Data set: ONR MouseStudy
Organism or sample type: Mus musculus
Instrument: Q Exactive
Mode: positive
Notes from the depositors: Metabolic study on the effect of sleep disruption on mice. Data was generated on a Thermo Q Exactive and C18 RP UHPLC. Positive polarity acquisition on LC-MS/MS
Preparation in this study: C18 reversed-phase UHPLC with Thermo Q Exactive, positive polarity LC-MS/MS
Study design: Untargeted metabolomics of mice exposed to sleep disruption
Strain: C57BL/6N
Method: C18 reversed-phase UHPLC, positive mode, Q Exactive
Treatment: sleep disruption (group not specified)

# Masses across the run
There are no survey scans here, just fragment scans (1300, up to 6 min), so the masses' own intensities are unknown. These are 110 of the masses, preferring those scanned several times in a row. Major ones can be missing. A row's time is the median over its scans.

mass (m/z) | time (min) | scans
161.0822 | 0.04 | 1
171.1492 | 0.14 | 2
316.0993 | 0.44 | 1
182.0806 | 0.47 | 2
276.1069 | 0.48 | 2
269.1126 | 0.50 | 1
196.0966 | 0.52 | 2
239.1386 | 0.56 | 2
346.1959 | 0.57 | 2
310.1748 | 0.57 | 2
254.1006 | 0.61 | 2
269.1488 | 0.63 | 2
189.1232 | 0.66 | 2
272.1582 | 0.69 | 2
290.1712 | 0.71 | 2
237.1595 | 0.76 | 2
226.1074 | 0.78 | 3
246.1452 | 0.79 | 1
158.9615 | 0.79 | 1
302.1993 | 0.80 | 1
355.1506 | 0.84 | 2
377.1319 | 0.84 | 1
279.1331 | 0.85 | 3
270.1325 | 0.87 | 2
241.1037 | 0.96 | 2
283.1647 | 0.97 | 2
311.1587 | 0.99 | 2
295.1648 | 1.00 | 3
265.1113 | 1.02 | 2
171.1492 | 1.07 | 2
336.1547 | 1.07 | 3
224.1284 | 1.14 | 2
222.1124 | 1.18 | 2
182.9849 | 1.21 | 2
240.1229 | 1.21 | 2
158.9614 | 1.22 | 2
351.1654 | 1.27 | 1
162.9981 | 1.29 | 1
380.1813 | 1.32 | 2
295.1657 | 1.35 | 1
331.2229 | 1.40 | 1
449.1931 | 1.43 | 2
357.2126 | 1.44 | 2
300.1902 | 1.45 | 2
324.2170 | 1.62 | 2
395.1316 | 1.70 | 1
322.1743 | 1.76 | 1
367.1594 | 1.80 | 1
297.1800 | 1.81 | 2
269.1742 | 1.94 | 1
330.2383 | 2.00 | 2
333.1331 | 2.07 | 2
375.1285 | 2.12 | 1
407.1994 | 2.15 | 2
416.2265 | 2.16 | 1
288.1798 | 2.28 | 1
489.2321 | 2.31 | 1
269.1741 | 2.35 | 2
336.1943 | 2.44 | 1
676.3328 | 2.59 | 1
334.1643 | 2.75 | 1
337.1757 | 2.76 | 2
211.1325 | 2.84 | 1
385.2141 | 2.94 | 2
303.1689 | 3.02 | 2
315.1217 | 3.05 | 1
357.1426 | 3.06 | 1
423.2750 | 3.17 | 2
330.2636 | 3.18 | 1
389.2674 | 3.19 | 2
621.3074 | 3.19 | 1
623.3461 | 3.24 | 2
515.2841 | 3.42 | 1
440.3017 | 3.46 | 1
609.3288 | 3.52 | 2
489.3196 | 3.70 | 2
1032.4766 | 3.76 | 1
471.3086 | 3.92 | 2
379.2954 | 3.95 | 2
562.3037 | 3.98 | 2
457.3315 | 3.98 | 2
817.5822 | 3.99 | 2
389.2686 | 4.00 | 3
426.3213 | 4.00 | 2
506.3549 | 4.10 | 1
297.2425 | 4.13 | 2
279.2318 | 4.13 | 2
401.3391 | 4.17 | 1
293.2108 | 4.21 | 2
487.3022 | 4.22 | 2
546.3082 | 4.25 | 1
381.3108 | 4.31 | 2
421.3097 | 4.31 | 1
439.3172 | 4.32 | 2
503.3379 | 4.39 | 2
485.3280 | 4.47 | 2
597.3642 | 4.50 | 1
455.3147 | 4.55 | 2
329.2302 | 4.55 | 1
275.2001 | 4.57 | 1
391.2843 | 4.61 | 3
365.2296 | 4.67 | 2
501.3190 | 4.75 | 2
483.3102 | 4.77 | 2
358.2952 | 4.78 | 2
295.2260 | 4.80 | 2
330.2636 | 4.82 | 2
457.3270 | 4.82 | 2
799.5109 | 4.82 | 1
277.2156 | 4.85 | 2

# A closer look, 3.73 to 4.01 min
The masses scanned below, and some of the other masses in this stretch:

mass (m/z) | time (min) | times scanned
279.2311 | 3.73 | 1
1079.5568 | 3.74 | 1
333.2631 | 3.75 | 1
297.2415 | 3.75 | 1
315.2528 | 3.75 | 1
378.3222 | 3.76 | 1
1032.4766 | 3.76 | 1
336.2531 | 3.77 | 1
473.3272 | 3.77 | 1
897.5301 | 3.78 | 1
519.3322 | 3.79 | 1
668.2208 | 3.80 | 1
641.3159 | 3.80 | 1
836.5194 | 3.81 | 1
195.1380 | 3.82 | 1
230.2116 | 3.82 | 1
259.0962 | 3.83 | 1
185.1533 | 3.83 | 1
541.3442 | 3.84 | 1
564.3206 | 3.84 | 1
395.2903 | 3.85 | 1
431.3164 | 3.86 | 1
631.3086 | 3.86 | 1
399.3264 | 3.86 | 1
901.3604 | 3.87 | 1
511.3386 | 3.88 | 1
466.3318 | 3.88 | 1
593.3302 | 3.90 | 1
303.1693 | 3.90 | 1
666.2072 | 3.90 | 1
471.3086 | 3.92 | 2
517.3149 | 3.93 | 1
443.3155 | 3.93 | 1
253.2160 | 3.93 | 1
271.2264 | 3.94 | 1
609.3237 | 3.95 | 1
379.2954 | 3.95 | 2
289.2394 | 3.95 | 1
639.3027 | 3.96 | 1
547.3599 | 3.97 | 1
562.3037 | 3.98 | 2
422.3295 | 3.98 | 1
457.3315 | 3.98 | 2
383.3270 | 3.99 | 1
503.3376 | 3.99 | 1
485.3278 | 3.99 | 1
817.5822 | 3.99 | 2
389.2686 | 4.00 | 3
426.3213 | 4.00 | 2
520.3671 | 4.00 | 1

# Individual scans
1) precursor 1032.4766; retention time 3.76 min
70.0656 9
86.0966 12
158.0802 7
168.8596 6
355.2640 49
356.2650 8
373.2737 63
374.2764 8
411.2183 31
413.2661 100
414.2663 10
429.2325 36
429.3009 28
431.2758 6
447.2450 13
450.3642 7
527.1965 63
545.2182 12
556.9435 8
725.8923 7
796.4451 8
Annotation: Small ions: 86.0966 C5H12N+, 70.0656 C4H8N+. No confident formula. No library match.

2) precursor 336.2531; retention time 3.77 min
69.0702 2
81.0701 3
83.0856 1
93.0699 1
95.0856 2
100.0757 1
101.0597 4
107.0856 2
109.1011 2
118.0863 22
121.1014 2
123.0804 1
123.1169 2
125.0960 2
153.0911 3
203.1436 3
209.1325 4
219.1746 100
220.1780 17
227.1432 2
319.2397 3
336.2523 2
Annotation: Ion formula C20H34NO3+; adduct and structure open.
Annotated peaks: 336.2523: C20H34NO3+ precursor; 219.1746: C15H23O+; 118.0863: C5H12NO2+; 101.0597: C5H9O2+

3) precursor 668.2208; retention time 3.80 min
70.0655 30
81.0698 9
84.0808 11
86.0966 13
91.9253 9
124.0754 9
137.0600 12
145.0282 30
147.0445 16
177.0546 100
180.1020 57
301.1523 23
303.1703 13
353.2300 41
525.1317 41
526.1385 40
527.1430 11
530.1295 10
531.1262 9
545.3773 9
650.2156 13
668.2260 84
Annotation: Small ions: 86.0966 C5H12N+, 84.0808 C5H10N+, 81.0698 C6H9+, 70.0655 C4H8N+. Commonly read as 70.0655 (proline immonium), though other structures fit. No confident formula. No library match.

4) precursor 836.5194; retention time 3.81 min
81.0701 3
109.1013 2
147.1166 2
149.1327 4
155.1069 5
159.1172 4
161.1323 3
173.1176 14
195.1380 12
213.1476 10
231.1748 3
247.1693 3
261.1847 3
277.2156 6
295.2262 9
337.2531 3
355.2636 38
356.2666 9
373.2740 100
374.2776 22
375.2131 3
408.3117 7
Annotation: Small ions: 173.1176 C9H17O3+, 155.1069 C9H15O2+. No confident formula. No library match.

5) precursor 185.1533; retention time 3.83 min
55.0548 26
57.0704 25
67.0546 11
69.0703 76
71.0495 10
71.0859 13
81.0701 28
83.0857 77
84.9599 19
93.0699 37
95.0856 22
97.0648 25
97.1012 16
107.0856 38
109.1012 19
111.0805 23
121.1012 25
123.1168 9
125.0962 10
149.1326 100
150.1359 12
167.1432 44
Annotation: Ion formula C11H21O2+; adduct and structure open.
Annotated peaks: 167.1432: C11H19O+ (H2O lost); 149.1326: C11H17+ (2 H2O lost); 125.0962: C8H13O+ (C3H8O lost); 123.1168: C9H15+ (C2H6O2 lost); 121.1012: C9H13+; 111.0805: C7H11O+ (C4H10O lost); 109.1012: C8H13+ (C3H8O2 lost); 107.0856: C8H11+; 97.1012: C7H13+ (C4H8O2 lost); 97.0648: C6H9O+ (C5H12O lost); 95.0856: C7H11+ (C4H10O2 lost); 93.0699: C7H9+; 83.0857: C6H11+; 81.0701: C6H9+; 71.0859: C5H11+; 71.0495: C4H7O+; 69.0703: C5H9+; 67.0546: C5H7+; 57.0704: C4H9+; 55.0548: C4H7+

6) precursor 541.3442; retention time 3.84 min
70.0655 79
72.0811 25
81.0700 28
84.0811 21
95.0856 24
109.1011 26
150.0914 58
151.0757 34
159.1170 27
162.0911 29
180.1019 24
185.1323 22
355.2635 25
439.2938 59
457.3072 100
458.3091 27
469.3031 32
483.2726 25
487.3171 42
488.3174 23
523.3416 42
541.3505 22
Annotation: Small ions: 159.1170 C12H15+, 109.1011 C8H13+, 95.0856 C7H11+, 84.0811 C5H10N+, 81.0700 C6H9+, 72.0811 C4H10N+, 70.0655 C4H8N+. Commonly read as 84.0811 (lysine or pipecolate immonium), 70.0655 (proline immonium), though other structures fit. No confident formula. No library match.

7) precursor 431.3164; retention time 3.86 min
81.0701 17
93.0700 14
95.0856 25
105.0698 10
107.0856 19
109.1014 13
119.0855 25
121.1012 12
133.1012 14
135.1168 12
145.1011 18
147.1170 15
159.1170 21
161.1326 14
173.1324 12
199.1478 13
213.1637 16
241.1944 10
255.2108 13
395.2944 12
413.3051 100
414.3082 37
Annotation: CC(CCCC(CO)C(=O)O)C1CCC2C3C(O)CC4CC(O)CCC4(C)C3CC(O)C12C or a close isomer (C27H46O6, [M+H-2H2O]+). Class: Steroids and steroid derivatives.
Structure candidates for C27H46O6 [M+H-2H2O]+, most likely first: CC(CCCC(CO)C(=O)O)C1CCC2C3C(O)CC4CC(O)CCC4(C)C3CC(O)C12C: 0.32; CC(CCC(O)C(C)C(=O)O)C1CCC2C3C(O)CC4CC(O)CCC4(C)C3CC(O)C12C: 0.07; CC(CC(O)CC(C)C1CCC2C3C(O)CC4CC(O)CCC4(C)C3CC(O)C12C)C(=O)O: 0.04; none of these: 0.57
Annotated peaks: 413.3051: C27H41O3+ (H2O lost); 395.2944: C27H39O2+ (2 H2O lost); 255.2108: C19H27+; 241.1944: C18H25+; 213.1637: C16H21+; 199.1478: C15H19+; 173.1324: C13H17+; 161.1326: C12H17+; 159.1170: C12H15+; 147.1170: C11H15+; 145.1011: C11H13+; 135.1168: C10H15+; 133.1012: C10H13+; 121.1012: C9H13+; 119.0855: C9H11+; 109.1014: C8H13+; 107.0856: C8H11+; 105.0698: C8H9+; 95.0856: C7H11+; 93.0700: C7H9+; 81.0701: C6H9+

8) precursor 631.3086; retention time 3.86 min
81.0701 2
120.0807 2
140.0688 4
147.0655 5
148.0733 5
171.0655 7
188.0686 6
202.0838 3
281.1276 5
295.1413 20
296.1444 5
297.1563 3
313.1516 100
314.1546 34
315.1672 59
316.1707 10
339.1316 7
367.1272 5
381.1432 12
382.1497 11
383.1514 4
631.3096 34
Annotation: Ion formula probably C33H44N4NaO7+.
Annotated peaks: 631.3096: C33H44N4NaO7+ precursor; 188.0686: C9H11NNaO2+; 148.0733: C7H11NNaO+; 147.0655: C6H11O4+

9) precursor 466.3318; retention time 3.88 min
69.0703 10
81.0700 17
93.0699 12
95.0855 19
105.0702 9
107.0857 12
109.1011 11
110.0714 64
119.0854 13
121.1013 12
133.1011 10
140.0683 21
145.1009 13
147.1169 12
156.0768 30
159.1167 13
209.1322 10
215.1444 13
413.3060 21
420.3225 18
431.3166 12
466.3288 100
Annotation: Small ions: 159.1167 C12H15+, 147.1169 C11H15+, 145.1009 C11H13+, 133.1011 C10H13+, 121.1013 C9H13+, 119.0854 C9H11+, 109.1011 C8H13+, 107.0857 C8H11+, 105.0702 C8H9+, 95.0855 C7H11+, 93.0699 C7H9+, 81.0700 C6H9+, 69.0703 C5H9+. No confident formula. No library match.

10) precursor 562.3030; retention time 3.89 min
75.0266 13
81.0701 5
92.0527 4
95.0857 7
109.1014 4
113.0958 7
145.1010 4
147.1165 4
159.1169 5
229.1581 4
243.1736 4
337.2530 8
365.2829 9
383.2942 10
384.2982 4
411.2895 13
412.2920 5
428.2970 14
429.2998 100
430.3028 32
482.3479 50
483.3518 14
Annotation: Ion formula probably C27H48NO9S+. A better scan would help confirm this.

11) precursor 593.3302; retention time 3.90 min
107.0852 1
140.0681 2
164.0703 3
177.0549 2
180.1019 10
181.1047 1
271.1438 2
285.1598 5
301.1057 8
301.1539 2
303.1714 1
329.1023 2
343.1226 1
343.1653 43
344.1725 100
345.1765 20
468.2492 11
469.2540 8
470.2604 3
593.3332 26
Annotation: C33H45N4O6+; most likely C33H44N4O6 as [M+H]+. No structure assigned. Class: Tetrapyrroles and derivatives.
Structure candidates for C33H44N4O6 [M+H]+, most likely first: CCC1=C(C)C(Cc2[nH]c(C=C3N=C(CC4NC(=O)C(C)C4CC)C(C)=C3CCC(=O)O)c(CCC(=O)O)c2C)NC1=O (in silico): 0.16; none of these: 0.84
Annotated peaks: 593.3332: C33H45N4O6+ precursor; 468.2492: C26H34N3O5+; 344.1725: C19H24N2O4+•; 343.1653: C19H23N2O4+; 285.1598: C17H21N2O2+; 180.1019: C10H14NO2+

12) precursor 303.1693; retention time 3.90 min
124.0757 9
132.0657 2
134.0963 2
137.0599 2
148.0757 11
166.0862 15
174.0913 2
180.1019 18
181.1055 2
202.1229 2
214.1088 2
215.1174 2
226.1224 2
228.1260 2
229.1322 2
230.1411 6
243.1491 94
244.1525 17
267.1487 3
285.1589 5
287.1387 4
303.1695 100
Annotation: Tentatively CCC1=C(C)C(=O)NC1=Cc1[nH]c(C)c(CCC(=O)O)c1C or a related isomer (C17H22N2O3, [M+H]+). Class: Tetrapyrroles and derivatives.
Structure candidates for C17H22N2O3 [M+H]+, most likely first: CCC1=C(C)C(=O)NC1=Cc1[nH]c(C)c(CCC(=O)O)c1C: 0.29; CCC1=C(CC)C(=Cc2[nH]cc(CCC(=O)O)c2C)NC1=O: 0.05; CCC1=C(C)C(=O)NC1=Cc1cc(C)c(CCCC(=O)O)[nH]1: 0.04; none of these: 0.62
Annotated peaks: 303.1695: C17H23N2O3+ precursor; 285.1589: C17H21N2O2+ (H2O lost); 243.1491: C15H19N2O+ (C2H4O2 lost); 180.1019: C10H14NO2+; 166.0862: C9H12NO2+; 148.0757: C9H10NO+; 124.0757: C7H10NO+

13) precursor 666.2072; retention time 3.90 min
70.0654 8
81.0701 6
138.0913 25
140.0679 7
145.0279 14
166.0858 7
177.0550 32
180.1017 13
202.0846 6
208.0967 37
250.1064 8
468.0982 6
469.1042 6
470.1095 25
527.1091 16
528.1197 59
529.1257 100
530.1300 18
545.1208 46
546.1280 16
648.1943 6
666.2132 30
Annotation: Small ions: 81.0701 C6H9+, 70.0654 C4H8N+. No confident formula. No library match.

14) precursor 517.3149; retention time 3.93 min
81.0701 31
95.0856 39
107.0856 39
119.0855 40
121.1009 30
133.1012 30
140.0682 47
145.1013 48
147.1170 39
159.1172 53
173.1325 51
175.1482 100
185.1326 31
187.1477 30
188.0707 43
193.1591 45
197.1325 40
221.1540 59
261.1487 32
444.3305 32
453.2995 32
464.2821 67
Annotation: C30H45O7+; most likely C30H44O7 as [M+H]+. No structure assigned. Class: Prenol lipids.
Annotated peaks: 453.2995: C29H41O4+ (CH2O2 + H2O lost); 261.1487: C16H21O3+; 221.1540: C14H21O2+; 197.1325: C15H17+; 193.1591: C13H21O+; 187.1477: C14H19+; 185.1326: C14H17+; 175.1482: C13H19+; 173.1325: C13H17+; 159.1172: C12H15+; 147.1170: C11H15+; 145.1013: C11H13+; 133.1012: C10H13+; 121.1009: C9H13+; 119.0855: C9H11+; 107.0856: C8H11+; 95.0856: C7H11+; 81.0701: C6H9+

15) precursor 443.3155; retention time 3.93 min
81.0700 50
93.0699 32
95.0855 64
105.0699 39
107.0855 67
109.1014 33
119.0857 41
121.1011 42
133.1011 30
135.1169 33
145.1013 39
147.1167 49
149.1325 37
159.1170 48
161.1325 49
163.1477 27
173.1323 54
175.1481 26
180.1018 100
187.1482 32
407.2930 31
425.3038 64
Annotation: Ion formula C28H43O4+; adduct and structure open.
Annotated peaks: 425.3038: C28H41O3+ (H2O lost); 407.2930: C28H39O2+ (2 H2O lost); 187.1482: C14H19+; 175.1481: C13H19+; 173.1323: C13H17+; 163.1477: C12H19+; 161.1325: C12H17+; 159.1170: C12H15+; 149.1325: C11H17+; 147.1167: C11H15+; 145.1013: C11H13+; 135.1169: C10H15+; 133.1011: C10H13+; 121.1011: C9H13+; 119.0857: C9H11+; 109.1014: C8H13+; 107.0855: C8H11+; 105.0699: C8H9+; 95.0855: C7H11+; 93.0699: C7H9+; 81.0700: C6H9+

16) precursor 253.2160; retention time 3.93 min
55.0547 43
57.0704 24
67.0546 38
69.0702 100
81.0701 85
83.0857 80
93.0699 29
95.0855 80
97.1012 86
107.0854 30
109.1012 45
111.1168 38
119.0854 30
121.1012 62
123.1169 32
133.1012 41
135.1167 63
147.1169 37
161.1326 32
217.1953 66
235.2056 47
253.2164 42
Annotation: Ion formula C16H29O2+; adduct and structure open. Class: Fatty Acyls.
Annotated peaks: 253.2164: C16H29O2+ precursor; 235.2056: C16H27O+ (H2O lost); 217.1953: C16H25+ (2 H2O lost); 135.1167: C10H15+; 133.1012: C10H13+; 123.1169: C9H15+; 121.1012: C9H13+; 119.0854: C9H11+; 111.1168: C8H15+; 109.1012: C8H13+; 107.0854: C8H11+; 97.1012: C7H13+; 95.0855: C7H11+; 93.0699: C7H9+; 83.0857: C6H11+; 81.0701: C6H9+; 69.0702: C5H9+; 67.0546: C5H7+; 57.0704: C4H9+; 55.0547: C4H7+

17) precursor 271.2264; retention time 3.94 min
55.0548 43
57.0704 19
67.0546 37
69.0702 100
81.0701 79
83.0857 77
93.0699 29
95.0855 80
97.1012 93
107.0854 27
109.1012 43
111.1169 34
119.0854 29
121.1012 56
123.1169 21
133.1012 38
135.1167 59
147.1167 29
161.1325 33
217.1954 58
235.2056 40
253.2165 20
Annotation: Ion formula C16H31O3+; adduct and structure open. Class: Fatty Acyls.
Annotated peaks: 253.2165: C16H29O2+ (H2O lost); 235.2056: C16H27O+ (2 H2O lost); 217.1954: C16H25+ (3 H2O lost); 147.1167: C11H15+; 135.1167: C10H15+; 133.1012: C10H13+; 123.1169: C9H15+; 121.1012: C9H13+; 119.0854: C9H11+; 111.1169: C8H15+; 109.1012: C8H13+; 107.0854: C8H11+; 97.1012: C7H13+; 95.0855: C7H11+; 93.0699: C7H9+; 83.0857: C6H11+; 81.0701: C6H9+; 69.0702: C5H9+; 67.0546: C5H7+; 57.0704: C4H9+; 55.0548: C4H7+

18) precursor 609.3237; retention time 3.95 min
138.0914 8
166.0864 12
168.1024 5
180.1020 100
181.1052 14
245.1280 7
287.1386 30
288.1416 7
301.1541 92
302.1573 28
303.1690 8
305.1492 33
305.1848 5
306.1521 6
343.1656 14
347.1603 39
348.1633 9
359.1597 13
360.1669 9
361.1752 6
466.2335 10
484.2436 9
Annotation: C33H45N4O7+; most likely C33H44N4O7 as [M+H]+. No structure assigned. Class: Tetrapyrroles and derivatives.
Structure candidates for C33H44N4O7 [M+H]+, most likely first: C=CC1=C(C)C(Cc2[nH]c(Cc3[nH]c(CC4NC(=O)C(C)C4CCO)c(C)c3CCC(=O)O)c(CCC(=O)O)c2C)NC1=O: 0.12; none of these: 0.88
Annotated peaks: 484.2436: C26H34N3O6+; 466.2335: C26H32N3O5+; 361.1752: C19H25N2O5+; 359.1597: C19H23N2O5+; 347.1603: C18H23N2O5+; 343.1656: C19H23N2O4+; 305.1848: C17H25N2O3+; 305.1492: C16H21N2O4+; 303.1690: C17H23N2O3+; 301.1541: C17H21N2O3+; 287.1386: C16H19N2O3+; 245.1280: C14H17N2O2+; 180.1020: C10H14NO2+; 168.1024: C9H14NO2+; 166.0864: C9H12NO2+; 138.0914: C8H12NO+

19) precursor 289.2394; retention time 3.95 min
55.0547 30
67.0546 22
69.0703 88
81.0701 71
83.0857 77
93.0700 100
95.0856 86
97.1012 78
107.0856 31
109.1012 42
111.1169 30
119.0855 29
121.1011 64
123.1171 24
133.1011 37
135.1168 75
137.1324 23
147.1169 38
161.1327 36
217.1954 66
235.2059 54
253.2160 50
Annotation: C16H33O4+; most likely C16H32O4 as [M+H]+. No structure assigned.
Annotated peaks: 253.2160: C16H29O2+ (2 H2O lost); 235.2059: C16H27O+ (3 H2O lost); 217.1954: C16H25+; 147.1169: C11H15+; 137.1324: C10H17+; 135.1168: C10H15+; 133.1011: C10H13+; 123.1171: C9H15+; 121.1011: C9H13+; 119.0855: C9H11+; 111.1169: C8H15+; 109.1012: C8H13+; 107.0856: C8H11+; 97.1012: C7H13+; 95.0856: C7H11+; 93.0700: C7H9+; 83.0857: C6H11+; 81.0701: C6H9+; 69.0703: C5H9+; 67.0546: C5H7+; 55.0547: C4H7+

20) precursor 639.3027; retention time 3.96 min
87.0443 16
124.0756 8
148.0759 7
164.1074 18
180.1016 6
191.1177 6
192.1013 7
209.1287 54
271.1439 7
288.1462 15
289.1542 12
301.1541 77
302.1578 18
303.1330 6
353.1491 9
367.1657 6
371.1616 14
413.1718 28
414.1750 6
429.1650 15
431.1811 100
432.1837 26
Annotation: Small ions: 164.1074 C10H14NO+, 87.0443 C4H7O2+. No confident formula. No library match.

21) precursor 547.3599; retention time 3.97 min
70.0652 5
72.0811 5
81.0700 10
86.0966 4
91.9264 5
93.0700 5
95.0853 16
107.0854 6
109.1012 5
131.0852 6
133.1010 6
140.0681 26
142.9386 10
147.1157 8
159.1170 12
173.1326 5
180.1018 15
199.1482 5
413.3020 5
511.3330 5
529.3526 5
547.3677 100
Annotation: Small ions: 173.1326 C13H17+, 159.1170 C12H15+, 133.1010 C10H13+, 131.0852 C10H11+, 109.1012 C8H13+, 107.0854 C8H11+, 95.0853 C7H11+, 93.0700 C7H9+, 86.0966 C5H12N+, 81.0700 C6H9+, 72.0811 C4H10N+, 70.0652 C4H8N+. Commonly read as 86.0966 (leucine or isoleucine immonium), 70.0652 (proline immonium), though other structures fit. No confident formula. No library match.

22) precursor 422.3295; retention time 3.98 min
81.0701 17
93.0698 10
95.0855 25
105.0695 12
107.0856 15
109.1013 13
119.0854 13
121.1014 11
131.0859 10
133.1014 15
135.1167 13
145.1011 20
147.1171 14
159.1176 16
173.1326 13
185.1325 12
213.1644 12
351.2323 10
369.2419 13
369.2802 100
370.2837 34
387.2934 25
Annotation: Mass differences fit H2O + NH3 to 387.2934. Small ions: 173.1326 C13H17+, 159.1176 C12H15+, 147.1171 C11H15+, 145.1011 C11H13+, 135.1167 C10H15+, 133.1014 C10H13+, 131.0859 C10H11+, 121.1014 C9H13+, 119.0854 C9H11+, 109.1013 C8H13+, 107.0856 C8H11+, 105.0695 C8H9+, 95.0855 C7H11+, 93.0698 C7H9+, 81.0701 C6H9+. No confident formula. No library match.

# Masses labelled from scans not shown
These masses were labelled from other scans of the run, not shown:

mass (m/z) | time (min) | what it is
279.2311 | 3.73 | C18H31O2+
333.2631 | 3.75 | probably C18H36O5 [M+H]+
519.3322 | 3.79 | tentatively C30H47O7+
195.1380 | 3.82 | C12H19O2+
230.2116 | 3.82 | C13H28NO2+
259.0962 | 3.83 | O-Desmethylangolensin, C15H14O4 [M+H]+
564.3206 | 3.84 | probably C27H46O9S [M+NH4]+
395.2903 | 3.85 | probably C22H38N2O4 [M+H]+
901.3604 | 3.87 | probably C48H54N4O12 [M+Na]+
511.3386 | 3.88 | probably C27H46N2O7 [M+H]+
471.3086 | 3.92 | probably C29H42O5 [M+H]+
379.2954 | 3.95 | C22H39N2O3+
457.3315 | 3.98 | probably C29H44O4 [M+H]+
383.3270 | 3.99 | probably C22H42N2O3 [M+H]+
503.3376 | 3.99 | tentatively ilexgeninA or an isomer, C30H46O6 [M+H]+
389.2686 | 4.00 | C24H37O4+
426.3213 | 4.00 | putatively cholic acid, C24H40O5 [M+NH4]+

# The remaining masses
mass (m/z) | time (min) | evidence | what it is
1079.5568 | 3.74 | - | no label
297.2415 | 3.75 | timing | probably [M+H-2H2O]+ of the molecule that gives 333.2631 (C18H36O5)
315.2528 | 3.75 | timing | probably [M+H-H2O]+ of the molecule that gives 333.2631 (C18H36O5)
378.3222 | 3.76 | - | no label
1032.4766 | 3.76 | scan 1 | no label
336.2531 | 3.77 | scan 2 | C20H34NO3+
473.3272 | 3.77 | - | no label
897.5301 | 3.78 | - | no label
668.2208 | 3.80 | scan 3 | no label
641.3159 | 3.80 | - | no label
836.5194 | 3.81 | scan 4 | no label
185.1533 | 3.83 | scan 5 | C11H21O2+
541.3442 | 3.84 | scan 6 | no label
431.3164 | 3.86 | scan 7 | CC(CCCC(CO)C(=O)O)C1CCC2C3C(O)CC4CC(O)CCC4(C)C3CC(O)C12C or an isomer, C27H46O6 [M+H-2H2O]+
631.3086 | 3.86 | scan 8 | tentatively C33H44N4NaO7+
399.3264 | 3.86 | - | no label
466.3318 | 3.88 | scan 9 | no label
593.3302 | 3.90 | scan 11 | probably C33H44N4O6 [M+H]+
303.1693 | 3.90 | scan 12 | tentatively CCC1=C(C)C(=O)NC1=Cc1[nH]c(C)c(CCC(=O)O)c1C or an isomer, C17H22N2O3 [M+H]+
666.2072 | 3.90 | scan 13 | no label
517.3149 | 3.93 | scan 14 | probably C30H44O7 [M+H]+
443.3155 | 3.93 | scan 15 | C28H43O4+
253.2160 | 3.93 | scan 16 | C16H29O2+
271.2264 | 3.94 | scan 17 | C16H31O3+
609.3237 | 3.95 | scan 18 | probably C33H44N4O7 [M+H]+
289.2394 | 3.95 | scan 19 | probably C16H32O4 [M+H]+
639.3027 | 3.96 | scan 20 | no label
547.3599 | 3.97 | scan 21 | no label
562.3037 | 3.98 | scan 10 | tentatively C27H48NO9S+
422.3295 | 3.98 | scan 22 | no label
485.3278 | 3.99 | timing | probably [M+H-H2O]+ of the molecule that gives 503.3376 (tentatively ilexgeninA or an isomer)
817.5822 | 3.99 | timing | probably [2M+H]+ of the molecule that gives 426.3213 (putatively cholic acid)
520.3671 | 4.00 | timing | probably [M+NH4]+ of the molecule that gives 503.3376 (tentatively ilexgeninA or an isomer)

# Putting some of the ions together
- At 3.75 min, 3 masses probably come from one molecule, C18H36O5: 333.2631 [M+H]+, 315.2528 [M+H-H2O]+ and 297.2415 [M+H-2H2O]+.
- At 3.99 min, 3 masses probably come from one molecule, tentatively ilexgeninA or an isomer (C30H46O6): 503.3376 [M+H]+, 520.3671 [M+NH4]+ and 485.3278 [M+H-H2O]+.
- At 4.00 min, 2 masses probably come from one molecule, putatively cholic acid (C24H40O5): 426.3213 [M+NH4]+ and 817.5822 [2M+H]+.